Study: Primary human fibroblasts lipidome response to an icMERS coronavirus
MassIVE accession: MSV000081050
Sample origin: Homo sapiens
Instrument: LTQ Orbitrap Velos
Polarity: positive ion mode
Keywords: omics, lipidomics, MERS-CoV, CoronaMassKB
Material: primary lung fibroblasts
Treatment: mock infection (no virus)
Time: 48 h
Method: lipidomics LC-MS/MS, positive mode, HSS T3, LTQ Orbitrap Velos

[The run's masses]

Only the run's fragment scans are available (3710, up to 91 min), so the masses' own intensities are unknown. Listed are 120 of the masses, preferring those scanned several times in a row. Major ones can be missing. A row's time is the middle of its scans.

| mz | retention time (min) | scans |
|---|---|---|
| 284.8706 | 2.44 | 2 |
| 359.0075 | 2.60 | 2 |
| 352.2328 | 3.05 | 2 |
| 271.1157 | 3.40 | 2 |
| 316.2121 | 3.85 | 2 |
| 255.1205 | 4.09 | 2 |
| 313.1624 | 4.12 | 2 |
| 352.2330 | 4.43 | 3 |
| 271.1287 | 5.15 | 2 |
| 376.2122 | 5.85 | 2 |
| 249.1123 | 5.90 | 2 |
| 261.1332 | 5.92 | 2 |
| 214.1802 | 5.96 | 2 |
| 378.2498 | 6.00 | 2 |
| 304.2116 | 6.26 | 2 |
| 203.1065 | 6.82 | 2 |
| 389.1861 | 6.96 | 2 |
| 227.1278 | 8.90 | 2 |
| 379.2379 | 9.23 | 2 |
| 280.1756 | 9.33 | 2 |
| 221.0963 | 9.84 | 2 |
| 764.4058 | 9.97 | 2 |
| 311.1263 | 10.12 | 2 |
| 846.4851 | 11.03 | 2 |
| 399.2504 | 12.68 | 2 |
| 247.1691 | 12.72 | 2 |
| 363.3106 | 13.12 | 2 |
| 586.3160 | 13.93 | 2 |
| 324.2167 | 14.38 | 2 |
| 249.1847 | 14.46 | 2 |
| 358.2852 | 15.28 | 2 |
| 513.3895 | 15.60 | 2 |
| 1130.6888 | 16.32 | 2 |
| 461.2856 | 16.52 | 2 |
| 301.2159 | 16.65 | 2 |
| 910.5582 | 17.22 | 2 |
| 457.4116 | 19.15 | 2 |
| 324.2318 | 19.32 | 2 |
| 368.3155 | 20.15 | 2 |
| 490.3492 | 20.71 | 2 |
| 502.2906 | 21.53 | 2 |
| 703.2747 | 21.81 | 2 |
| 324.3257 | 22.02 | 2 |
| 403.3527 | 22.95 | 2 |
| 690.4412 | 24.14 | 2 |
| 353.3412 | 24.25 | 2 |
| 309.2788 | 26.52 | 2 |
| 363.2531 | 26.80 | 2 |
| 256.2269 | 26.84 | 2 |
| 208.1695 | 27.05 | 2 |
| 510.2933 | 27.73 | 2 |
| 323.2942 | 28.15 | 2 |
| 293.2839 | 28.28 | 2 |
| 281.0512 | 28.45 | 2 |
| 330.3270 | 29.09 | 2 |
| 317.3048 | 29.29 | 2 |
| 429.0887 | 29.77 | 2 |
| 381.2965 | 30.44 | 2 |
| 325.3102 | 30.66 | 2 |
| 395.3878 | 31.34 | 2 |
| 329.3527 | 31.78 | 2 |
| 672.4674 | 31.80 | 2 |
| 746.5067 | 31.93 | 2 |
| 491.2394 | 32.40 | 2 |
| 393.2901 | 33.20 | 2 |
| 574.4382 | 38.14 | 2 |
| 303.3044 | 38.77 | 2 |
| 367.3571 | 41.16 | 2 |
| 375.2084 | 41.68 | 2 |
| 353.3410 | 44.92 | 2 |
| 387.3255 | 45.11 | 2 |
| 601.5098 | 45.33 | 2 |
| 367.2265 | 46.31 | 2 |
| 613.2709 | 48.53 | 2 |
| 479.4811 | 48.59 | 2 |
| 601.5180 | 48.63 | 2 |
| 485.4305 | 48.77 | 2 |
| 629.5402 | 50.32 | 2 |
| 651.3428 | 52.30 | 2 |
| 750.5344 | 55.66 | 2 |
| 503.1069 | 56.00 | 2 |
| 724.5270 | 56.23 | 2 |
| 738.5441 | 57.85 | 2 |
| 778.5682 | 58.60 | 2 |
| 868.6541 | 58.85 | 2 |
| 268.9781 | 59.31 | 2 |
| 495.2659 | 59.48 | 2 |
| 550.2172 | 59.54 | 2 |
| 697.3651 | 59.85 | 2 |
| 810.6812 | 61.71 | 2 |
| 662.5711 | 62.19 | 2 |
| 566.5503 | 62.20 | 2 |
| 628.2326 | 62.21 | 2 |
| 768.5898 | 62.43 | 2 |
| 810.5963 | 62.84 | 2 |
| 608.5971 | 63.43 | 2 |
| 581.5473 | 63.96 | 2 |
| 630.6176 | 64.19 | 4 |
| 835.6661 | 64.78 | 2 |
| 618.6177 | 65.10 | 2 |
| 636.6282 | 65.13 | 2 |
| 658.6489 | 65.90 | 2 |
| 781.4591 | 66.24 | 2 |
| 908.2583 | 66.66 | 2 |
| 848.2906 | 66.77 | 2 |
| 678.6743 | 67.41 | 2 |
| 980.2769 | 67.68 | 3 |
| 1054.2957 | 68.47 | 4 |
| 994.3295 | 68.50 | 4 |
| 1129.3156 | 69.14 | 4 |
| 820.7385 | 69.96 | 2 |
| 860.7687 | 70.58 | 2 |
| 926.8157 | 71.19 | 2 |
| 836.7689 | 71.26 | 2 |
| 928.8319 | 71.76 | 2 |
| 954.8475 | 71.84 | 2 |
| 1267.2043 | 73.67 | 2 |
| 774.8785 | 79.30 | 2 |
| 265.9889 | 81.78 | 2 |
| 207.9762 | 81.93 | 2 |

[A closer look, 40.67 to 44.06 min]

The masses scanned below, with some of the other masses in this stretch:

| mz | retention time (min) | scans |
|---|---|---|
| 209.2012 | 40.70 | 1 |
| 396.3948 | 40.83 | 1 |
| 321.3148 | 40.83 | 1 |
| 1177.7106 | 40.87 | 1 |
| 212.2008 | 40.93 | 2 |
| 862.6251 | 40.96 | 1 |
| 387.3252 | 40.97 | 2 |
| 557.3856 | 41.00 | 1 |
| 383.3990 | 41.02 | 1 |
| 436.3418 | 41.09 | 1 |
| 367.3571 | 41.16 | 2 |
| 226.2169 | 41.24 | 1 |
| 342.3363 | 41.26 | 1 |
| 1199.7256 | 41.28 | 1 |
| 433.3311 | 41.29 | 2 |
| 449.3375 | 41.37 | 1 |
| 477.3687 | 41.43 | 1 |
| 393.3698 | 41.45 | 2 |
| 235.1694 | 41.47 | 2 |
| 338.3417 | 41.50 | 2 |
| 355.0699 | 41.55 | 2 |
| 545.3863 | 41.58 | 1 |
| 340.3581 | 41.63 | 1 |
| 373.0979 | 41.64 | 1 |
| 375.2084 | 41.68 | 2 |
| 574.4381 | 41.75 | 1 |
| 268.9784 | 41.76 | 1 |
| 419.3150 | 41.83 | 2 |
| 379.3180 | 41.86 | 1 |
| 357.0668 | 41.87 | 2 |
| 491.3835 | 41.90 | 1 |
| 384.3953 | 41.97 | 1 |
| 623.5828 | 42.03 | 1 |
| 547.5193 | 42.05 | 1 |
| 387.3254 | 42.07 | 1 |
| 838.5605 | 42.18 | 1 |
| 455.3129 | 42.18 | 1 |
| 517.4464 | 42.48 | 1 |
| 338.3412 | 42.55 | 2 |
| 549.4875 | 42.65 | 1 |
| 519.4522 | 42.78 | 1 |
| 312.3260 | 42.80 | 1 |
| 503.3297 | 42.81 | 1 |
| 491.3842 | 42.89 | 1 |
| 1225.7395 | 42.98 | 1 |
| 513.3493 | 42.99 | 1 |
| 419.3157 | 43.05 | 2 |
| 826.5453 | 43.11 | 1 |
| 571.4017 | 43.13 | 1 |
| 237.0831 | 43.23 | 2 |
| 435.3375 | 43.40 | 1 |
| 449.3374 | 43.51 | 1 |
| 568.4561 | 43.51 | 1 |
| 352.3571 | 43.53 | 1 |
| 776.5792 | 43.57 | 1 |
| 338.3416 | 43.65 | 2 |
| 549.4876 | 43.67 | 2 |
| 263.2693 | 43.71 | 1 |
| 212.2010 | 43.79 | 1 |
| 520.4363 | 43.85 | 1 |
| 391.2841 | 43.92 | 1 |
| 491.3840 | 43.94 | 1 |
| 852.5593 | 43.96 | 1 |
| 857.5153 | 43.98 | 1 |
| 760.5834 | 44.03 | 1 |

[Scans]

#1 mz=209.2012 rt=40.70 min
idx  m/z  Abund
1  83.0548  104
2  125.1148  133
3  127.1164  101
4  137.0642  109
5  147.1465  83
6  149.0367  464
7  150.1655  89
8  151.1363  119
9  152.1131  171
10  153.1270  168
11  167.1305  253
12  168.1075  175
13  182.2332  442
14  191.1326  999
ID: Unknown.

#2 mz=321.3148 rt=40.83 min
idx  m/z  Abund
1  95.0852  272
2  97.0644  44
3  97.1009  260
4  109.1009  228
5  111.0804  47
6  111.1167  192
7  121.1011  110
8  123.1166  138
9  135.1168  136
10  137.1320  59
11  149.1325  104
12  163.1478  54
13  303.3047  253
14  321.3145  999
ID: Level 3: related to the [M+H-H2O]+ ion of Lactobacillic acid, CCCCCCC1CC1CCCCCCCCCC(=O)O, with +C3H6 (+42.0470 Da). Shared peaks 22, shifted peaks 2. Ion formula C22H41O+.
Fragment ions: 321.3145 precursor | 303.3047 C22H39+ | 163.1478 C12H19+ | 149.1325 C11H17+ | 137.1320 C10H17+ | 135.1168 C10H15+ | 123.1166 C9H15+ | 121.1011 C9H13+ | 111.1167 C8H15+ | 111.0804 C7H11O+ | 109.1009 C8H13+ | 97.1009 C7H13+ | 97.0644 C6H9O+ | 95.0852 C7H11+

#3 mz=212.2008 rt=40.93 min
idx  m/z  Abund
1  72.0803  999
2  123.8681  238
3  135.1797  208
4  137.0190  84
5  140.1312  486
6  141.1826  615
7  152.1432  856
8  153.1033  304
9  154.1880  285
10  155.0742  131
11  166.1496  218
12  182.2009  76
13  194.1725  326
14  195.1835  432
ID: Tentative composition C13H26NO+. Some main peaks are unassigned, so the spectrum may be mixed.

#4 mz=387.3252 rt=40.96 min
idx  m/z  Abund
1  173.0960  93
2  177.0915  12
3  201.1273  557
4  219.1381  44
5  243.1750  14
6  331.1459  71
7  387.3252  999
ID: Tentative composition C26H43O2+.
Fragment ions: 387.3252 precursor | 219.1381 C14H19O2+ | 201.1273 C14H17O+ | 173.0960 C12H13O+

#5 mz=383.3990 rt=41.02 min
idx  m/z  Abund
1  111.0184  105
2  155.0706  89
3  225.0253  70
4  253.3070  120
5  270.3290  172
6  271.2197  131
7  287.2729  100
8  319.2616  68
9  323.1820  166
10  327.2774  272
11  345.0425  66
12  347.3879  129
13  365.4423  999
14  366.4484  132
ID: By mass alone: 155.0706 C8H11O3+, 111.0184 C4H3N2O2+.

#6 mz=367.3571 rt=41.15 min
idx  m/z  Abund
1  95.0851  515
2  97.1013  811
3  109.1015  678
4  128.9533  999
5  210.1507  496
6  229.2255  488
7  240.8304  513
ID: Tentative composition C24H47O2+.

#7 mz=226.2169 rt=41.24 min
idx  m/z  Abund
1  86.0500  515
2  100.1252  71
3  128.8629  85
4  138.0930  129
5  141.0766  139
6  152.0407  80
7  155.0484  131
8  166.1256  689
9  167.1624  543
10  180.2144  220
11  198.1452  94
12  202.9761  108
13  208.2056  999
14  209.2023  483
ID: Tentative composition C14H28NO+. Some main peaks are unassigned, so the spectrum may be mixed.

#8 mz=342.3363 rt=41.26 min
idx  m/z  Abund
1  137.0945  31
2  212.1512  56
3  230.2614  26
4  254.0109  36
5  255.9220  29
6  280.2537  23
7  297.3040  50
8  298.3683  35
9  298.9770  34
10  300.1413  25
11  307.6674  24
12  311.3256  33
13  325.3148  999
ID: Tentative composition C21H44NO2+.

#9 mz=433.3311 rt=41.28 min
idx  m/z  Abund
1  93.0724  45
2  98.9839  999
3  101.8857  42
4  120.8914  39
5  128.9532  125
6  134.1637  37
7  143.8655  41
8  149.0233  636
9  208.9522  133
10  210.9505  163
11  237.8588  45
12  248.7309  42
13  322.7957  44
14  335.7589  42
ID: Tentative composition C27H45O4+. A better scan would help confirm this. Some main peaks are unassigned, so the spectrum may be mixed.

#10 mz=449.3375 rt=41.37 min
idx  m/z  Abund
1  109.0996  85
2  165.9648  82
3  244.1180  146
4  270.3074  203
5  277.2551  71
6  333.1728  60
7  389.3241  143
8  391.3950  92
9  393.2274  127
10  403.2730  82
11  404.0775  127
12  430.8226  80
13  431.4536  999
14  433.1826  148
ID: Tentative composition C26H45N2O4+. A better scan would help confirm this. Some main peaks are unassigned, so the spectrum may be mixed.

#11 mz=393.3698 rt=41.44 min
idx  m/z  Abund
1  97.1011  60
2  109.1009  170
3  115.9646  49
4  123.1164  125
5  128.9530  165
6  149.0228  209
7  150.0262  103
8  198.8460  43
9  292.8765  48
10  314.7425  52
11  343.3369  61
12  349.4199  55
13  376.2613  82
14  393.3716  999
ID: By mass alone: 123.1164 C9H15+, 109.1009 C8H13+, 97.1011 C7H13+.

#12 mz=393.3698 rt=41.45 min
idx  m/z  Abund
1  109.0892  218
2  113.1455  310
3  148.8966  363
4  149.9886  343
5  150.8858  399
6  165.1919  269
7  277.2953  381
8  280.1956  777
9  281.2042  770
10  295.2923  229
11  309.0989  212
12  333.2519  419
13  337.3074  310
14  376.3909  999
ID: Mass differences fit C4H8 to 337.3074.

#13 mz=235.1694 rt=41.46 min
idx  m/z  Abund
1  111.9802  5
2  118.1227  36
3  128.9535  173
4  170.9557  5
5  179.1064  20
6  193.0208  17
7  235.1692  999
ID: Mass differences fit C4H8 to 179.1064.

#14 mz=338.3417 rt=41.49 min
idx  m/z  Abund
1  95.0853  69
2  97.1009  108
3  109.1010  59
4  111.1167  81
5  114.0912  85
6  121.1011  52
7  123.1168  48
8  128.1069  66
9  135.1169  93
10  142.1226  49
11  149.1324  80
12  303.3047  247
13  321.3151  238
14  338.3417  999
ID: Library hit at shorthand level: FA 22:1 amide | C22H43NO | [M+H]+. Double-bond position and branching are not determined. (fatty acid amide).
Fragment ions: 338.3417 precursor | 321.3151 C22H41O+ | 303.3047 C22H39+ | 149.1324 C11H17+ | 142.1226 C8H16NO+ | 135.1169 C10H15+ | 128.1069 C7H14NO+ | 123.1168 C9H15+ | 121.1011 C9H13+ | 114.0912 C6H12NO+ | 111.1167 C8H15+ | 109.1010 C8H13+ | 97.1009 C7H13+

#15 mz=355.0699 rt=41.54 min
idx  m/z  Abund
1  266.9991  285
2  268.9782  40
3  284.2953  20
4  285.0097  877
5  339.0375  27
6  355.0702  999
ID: Reads as siloxane background ion.

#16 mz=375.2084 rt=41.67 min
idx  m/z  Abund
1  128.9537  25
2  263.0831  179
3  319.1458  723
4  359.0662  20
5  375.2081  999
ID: Mass differences fit C4H8 to 319.1458. Tentative formulas, best first: C23H32ClO2+ 0.27; C27H28Na+ 0.09.

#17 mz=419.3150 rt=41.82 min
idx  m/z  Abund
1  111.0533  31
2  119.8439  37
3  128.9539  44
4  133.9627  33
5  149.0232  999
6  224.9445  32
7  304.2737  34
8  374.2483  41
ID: C26H43O4+; most likely C26H42O4 as [M+H]+. No structure assigned. Class: Benzene and substituted derivatives.
Fragment ions: 149.0232 C8H5O3+
Chance of each structure for C26H42O4 [M+H]+: 20% Diisononyl phthalate, CC(C)CCCCCCOC(=O)c1ccccc1C(=O)OCCCCCCC(C)C | 5% Octyl decyl phthalate, CCCCCCCCCCOC(=O)c1ccccc1C(=O)OCCCCCCCC | 4% 2-O-(5-methylhexyl) 1-O-undecyl benzene-1,2-dicarboxylate, CCCCCCCCCCCOC(=O)c1ccccc1C(=O)OCCCCC(C)C | 3% 2-O-butan-2-yl 1-O-tetradecyl benzene-1,2-dicarboxylate, CCCCCCCCCCCCCCOC(=O)c1ccccc1C(=O)OC(C)CC | 3% Dinonyl phthalate, CCCCCCCCCOC(=O)c1ccccc1C(=O)OCCCCCCCCC | 65% other

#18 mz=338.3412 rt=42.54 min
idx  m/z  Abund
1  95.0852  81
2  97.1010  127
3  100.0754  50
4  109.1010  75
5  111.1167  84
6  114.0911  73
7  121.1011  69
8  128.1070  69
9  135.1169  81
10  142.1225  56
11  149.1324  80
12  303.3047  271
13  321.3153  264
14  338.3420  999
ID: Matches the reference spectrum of FA 22:1 amide: C22H43NO, ion [M+H]+. Double-bond position and branching are not determined. Belongs to fatty acid amide.
Fragment ions: 338.3420 precursor | 321.3153 C22H41O+ | 303.3047 C22H39+ | 149.1324 C11H17+ | 142.1225 C8H16NO+ | 135.1169 C10H15+ | 128.1070 C7H14NO+ | 121.1011 C9H13+ | 114.0911 C6H12NO+ | 111.1167 C8H15+ | 109.1010 C8H13+ | 97.1010 C7H13+

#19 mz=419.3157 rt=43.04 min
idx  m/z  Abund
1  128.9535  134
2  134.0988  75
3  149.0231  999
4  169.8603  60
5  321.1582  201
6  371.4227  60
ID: C26H43O4+; most likely C26H42O4 as [M+H]+. No structure assigned. Class: Benzene and substituted derivatives.
Fragment ions: 149.0231 C8H5O3+
Chance of each structure for C26H42O4 [M+H]+: 27% Diisononyl phthalate, CC(C)CCCCCCOC(=O)c1ccccc1C(=O)OCCCCCCC(C)C | 7% Octyl decyl phthalate, CCCCCCCCCCOC(=O)c1ccccc1C(=O)OCCCCCCCC | 5% 2-(16-methylheptadecoxycarbonyl)benzoic acid, CC(C)CCCCCCCCCCCCCCCOC(=O)c1ccccc1C(=O)O | 5% Dinonyl phthalate, CCCCCCCCCOC(=O)c1ccccc1C(=O)OCCCCCCCCC | 5% 2-octadecoxycarbonylbenzoic acid, CCCCCCCCCCCCCCCCCCOC(=O)c1ccccc1C(=O)O | 51% other

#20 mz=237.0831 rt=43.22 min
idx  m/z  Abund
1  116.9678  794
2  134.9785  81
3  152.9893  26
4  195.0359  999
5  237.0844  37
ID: Reads as inorganic or metal-containing ion.

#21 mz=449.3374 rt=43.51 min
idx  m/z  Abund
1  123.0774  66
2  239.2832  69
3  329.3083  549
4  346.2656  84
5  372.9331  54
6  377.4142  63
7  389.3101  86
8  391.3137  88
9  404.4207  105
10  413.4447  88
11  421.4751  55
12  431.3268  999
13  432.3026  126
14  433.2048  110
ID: Ion formula C26H45N2O4+; adduct and structure open.
Fragment ions: 431.3268 C26H43N2O3+ | 329.3083 C23H39N+•

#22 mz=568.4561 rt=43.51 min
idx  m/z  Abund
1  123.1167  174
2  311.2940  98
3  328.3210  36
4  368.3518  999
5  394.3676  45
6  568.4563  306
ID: Tentative composition C33H62NO6+.
Fragment ions: 568.4563 precursor | 394.3676 C25H48NO2+ | 368.3518 C23H46NO2+ | 311.2940 C20H39O2+ | 123.1167 C9H15+

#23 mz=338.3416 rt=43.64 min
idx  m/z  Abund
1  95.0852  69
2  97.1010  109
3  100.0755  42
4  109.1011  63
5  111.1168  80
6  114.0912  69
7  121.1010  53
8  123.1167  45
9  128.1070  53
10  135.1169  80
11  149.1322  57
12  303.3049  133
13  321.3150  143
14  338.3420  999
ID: C22H44NO+; most likely C22H43NO as [M+H]+. No structure assigned. Class: Fatty Acyls.
Fragment ions: 338.3420 precursor | 321.3150 C22H41O+ | 303.3049 C22H39+ | 149.1322 C11H17+ | 135.1169 C10H15+ | 128.1070 C7H14NO+ | 123.1167 C9H15+ | 121.1010 C9H13+ | 114.0912 C6H12NO+ | 111.1168 C8H15+ | 109.1011 C8H13+ | 100.0755 C5H10NO+ | 97.1010 C7H13+ | 95.0852 C7H11+

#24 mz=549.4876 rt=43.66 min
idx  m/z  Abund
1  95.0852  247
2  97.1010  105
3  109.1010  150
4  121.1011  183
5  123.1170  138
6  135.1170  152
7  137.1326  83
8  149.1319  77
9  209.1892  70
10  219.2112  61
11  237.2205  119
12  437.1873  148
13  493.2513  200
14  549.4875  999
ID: C35H65O4+; most likely C35H66O5 as [M+H-H2O]+. No structure assigned.
Fragment ions: 549.4875 precursor | 237.2205 C16H29O+ | 219.2112 C16H27+ | 209.1892 C14H25O+ | 149.1319 C11H17+ | 137.1326 C10H17+ | 135.1170 C10H15+ | 123.1170 C9H15+ | 121.1011 C9H13+ | 109.1010 C8H13+ | 97.1010 C7H13+ | 95.0852 C7H11+

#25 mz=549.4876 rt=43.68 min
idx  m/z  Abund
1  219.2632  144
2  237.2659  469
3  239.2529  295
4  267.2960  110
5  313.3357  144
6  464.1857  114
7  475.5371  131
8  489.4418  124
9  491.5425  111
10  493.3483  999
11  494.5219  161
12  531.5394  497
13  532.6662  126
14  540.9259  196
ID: Ion formula C35H65O4+; adduct and structure open. A better scan would help confirm this.

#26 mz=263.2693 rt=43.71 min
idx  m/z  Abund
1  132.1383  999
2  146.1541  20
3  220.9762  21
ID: Tentative composition C14H35N2O2+. A better scan would help confirm this.
Fragment ions: 132.1383 C7H18NO+

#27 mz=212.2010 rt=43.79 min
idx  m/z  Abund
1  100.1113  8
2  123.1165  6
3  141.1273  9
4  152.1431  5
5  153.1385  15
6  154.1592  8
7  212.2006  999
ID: Tentative composition C13H26NO+. This spectrum alone may not be enough to confirm it.
Fragment ions: 212.2006 precursor | 154.1592 C10H20N+ | 152.1431 C10H18N+ | 141.1273 C9H17O+ | 123.1165 C9H15+ | 100.1113 C6H14N+

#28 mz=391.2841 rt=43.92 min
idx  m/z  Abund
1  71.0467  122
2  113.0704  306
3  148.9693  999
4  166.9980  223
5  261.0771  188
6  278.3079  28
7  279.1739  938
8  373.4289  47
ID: Tentative composition C24H39O4+. A better scan would help confirm this. Some main peaks are unassigned, so the spectrum may be mixed.

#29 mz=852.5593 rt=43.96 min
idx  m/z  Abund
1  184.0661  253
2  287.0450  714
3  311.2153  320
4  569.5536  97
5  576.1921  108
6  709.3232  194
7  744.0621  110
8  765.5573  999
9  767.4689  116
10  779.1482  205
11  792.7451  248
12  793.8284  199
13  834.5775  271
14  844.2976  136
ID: Tentative composition C43H83NO13P+. Another ion of the same compound would help confirm this.

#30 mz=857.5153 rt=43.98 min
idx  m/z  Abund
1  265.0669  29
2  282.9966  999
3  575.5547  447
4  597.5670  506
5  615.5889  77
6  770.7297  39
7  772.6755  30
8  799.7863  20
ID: C43H79NaO13P+; most likely C43H79O13P as [M+Na]+. No structure assigned. Class: Glycerophospholipids. A better scan would help confirm this.
Fragment ions: 282.9966 C9H9NaO7P+

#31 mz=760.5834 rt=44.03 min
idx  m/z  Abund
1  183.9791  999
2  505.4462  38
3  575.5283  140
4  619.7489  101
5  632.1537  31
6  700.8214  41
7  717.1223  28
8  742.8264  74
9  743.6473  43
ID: Tentatively the lipid PC 34:1 (C42H82NO8P, [M+H]+).
Fragment ions: 575.5283 C37H69NO3+•

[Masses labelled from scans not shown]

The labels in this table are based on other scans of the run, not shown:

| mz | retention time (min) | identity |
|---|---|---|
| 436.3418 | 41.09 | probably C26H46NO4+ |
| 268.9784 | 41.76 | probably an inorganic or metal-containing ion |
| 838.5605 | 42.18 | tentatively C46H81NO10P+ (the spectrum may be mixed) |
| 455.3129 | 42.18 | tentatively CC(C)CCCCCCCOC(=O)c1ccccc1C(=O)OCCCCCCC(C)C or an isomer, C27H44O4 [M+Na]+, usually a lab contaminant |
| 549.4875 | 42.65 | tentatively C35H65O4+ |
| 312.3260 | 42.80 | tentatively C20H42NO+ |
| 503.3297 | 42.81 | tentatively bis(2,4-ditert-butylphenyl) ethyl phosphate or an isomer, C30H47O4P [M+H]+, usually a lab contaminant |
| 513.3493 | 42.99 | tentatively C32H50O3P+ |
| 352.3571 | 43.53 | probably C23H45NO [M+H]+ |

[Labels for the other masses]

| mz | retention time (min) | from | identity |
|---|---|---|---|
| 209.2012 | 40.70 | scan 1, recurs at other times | not assigned (perhaps background, or a peak's tail) |
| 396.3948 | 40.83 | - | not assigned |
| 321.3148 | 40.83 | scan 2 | C22H41O+ |
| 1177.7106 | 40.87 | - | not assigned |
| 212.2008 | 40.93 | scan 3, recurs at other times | tentatively C13H26NO+ (the spectrum may be mixed) (perhaps background, or a peak's tail) |
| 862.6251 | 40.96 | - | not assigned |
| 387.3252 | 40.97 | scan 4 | tentatively C26H43O2+ |
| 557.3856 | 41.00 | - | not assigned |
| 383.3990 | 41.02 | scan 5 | not assigned |
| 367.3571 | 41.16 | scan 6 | tentatively C24H47O2+ |
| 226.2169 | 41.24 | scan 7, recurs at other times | tentatively C14H28NO+ (the spectrum may be mixed) (perhaps background, or a peak's tail) |
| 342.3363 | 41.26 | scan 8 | tentatively C21H44NO2+ |
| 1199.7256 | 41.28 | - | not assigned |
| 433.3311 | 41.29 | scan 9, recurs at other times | tentatively C27H45O4+ (the spectrum may be mixed) (perhaps background, or a peak's tail) |
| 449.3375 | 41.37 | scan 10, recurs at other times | tentatively C26H45N2O4+ (the spectrum may be mixed) (perhaps background, or a peak's tail) |
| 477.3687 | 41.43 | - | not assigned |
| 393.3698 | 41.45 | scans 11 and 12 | not assigned |
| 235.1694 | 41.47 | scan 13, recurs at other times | not assigned (perhaps background, or a peak's tail) |
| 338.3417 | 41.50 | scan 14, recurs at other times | putatively FA 22:1 amide, C22H43NO [M+H]+, usually a lab contaminant (perhaps background, or a peak's tail) |
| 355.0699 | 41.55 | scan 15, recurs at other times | probably a siloxane background ion (perhaps background, or a peak's tail) |
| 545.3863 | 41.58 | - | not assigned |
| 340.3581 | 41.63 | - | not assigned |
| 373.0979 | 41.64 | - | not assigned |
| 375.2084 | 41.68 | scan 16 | not assigned |
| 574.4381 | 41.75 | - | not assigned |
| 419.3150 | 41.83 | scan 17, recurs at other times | probably C26H42O4 [M+H]+ (perhaps background, or a peak's tail) |
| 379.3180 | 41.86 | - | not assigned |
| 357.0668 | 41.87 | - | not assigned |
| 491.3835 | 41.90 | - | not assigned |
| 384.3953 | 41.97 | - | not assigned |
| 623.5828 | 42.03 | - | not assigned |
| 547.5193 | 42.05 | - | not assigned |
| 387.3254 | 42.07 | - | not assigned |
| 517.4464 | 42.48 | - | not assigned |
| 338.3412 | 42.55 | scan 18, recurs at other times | putatively FA 22:1 amide, C22H43NO [M+H]+, usually a lab contaminant (perhaps background, or a peak's tail) |
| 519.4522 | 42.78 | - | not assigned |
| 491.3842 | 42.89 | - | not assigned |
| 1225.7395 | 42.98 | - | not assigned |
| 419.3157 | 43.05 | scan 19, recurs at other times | probably C26H42O4 [M+H]+ (perhaps background, or a peak's tail) |
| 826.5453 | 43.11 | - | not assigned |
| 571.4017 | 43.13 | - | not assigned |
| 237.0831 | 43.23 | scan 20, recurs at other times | probably an inorganic or metal-containing ion (perhaps background, or a peak's tail) |
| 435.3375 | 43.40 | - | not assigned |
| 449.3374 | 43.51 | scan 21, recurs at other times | C26H45N2O4+ (perhaps background, or a peak's tail) |
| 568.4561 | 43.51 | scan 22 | tentatively C33H62NO6+ |
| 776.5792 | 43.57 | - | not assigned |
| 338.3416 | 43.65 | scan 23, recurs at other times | probably C22H43NO [M+H]+ (perhaps background, or a peak's tail) |
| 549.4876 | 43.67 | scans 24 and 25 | probably C35H66O5 [M+H-H2O]+ |
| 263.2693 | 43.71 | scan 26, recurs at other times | tentatively C14H35N2O2+ (perhaps background, or a peak's tail) |
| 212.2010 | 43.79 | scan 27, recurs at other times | tentatively C13H26NO+ (perhaps background, or a peak's tail) |
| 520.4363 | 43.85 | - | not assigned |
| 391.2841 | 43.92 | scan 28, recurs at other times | tentatively C24H39O4+ (the spectrum may be mixed) (perhaps background, or a peak's tail) |
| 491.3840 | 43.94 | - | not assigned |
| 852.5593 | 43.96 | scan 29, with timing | probably [M+NH4]+ of the molecule that gives 857.5153 (C43H79O13P) |
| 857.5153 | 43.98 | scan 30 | probably C43H79O13P [M+Na]+ |
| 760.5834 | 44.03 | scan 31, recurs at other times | tentatively PC 34:1, C42H82NO8P [M+H]+ (perhaps background, or a peak's tail) |

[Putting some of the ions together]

- At 43.98 min, 2 masses probably come from one molecule, C43H79O13P: 857.5153 [M+Na]+ and 852.5593 [M+NH4]+.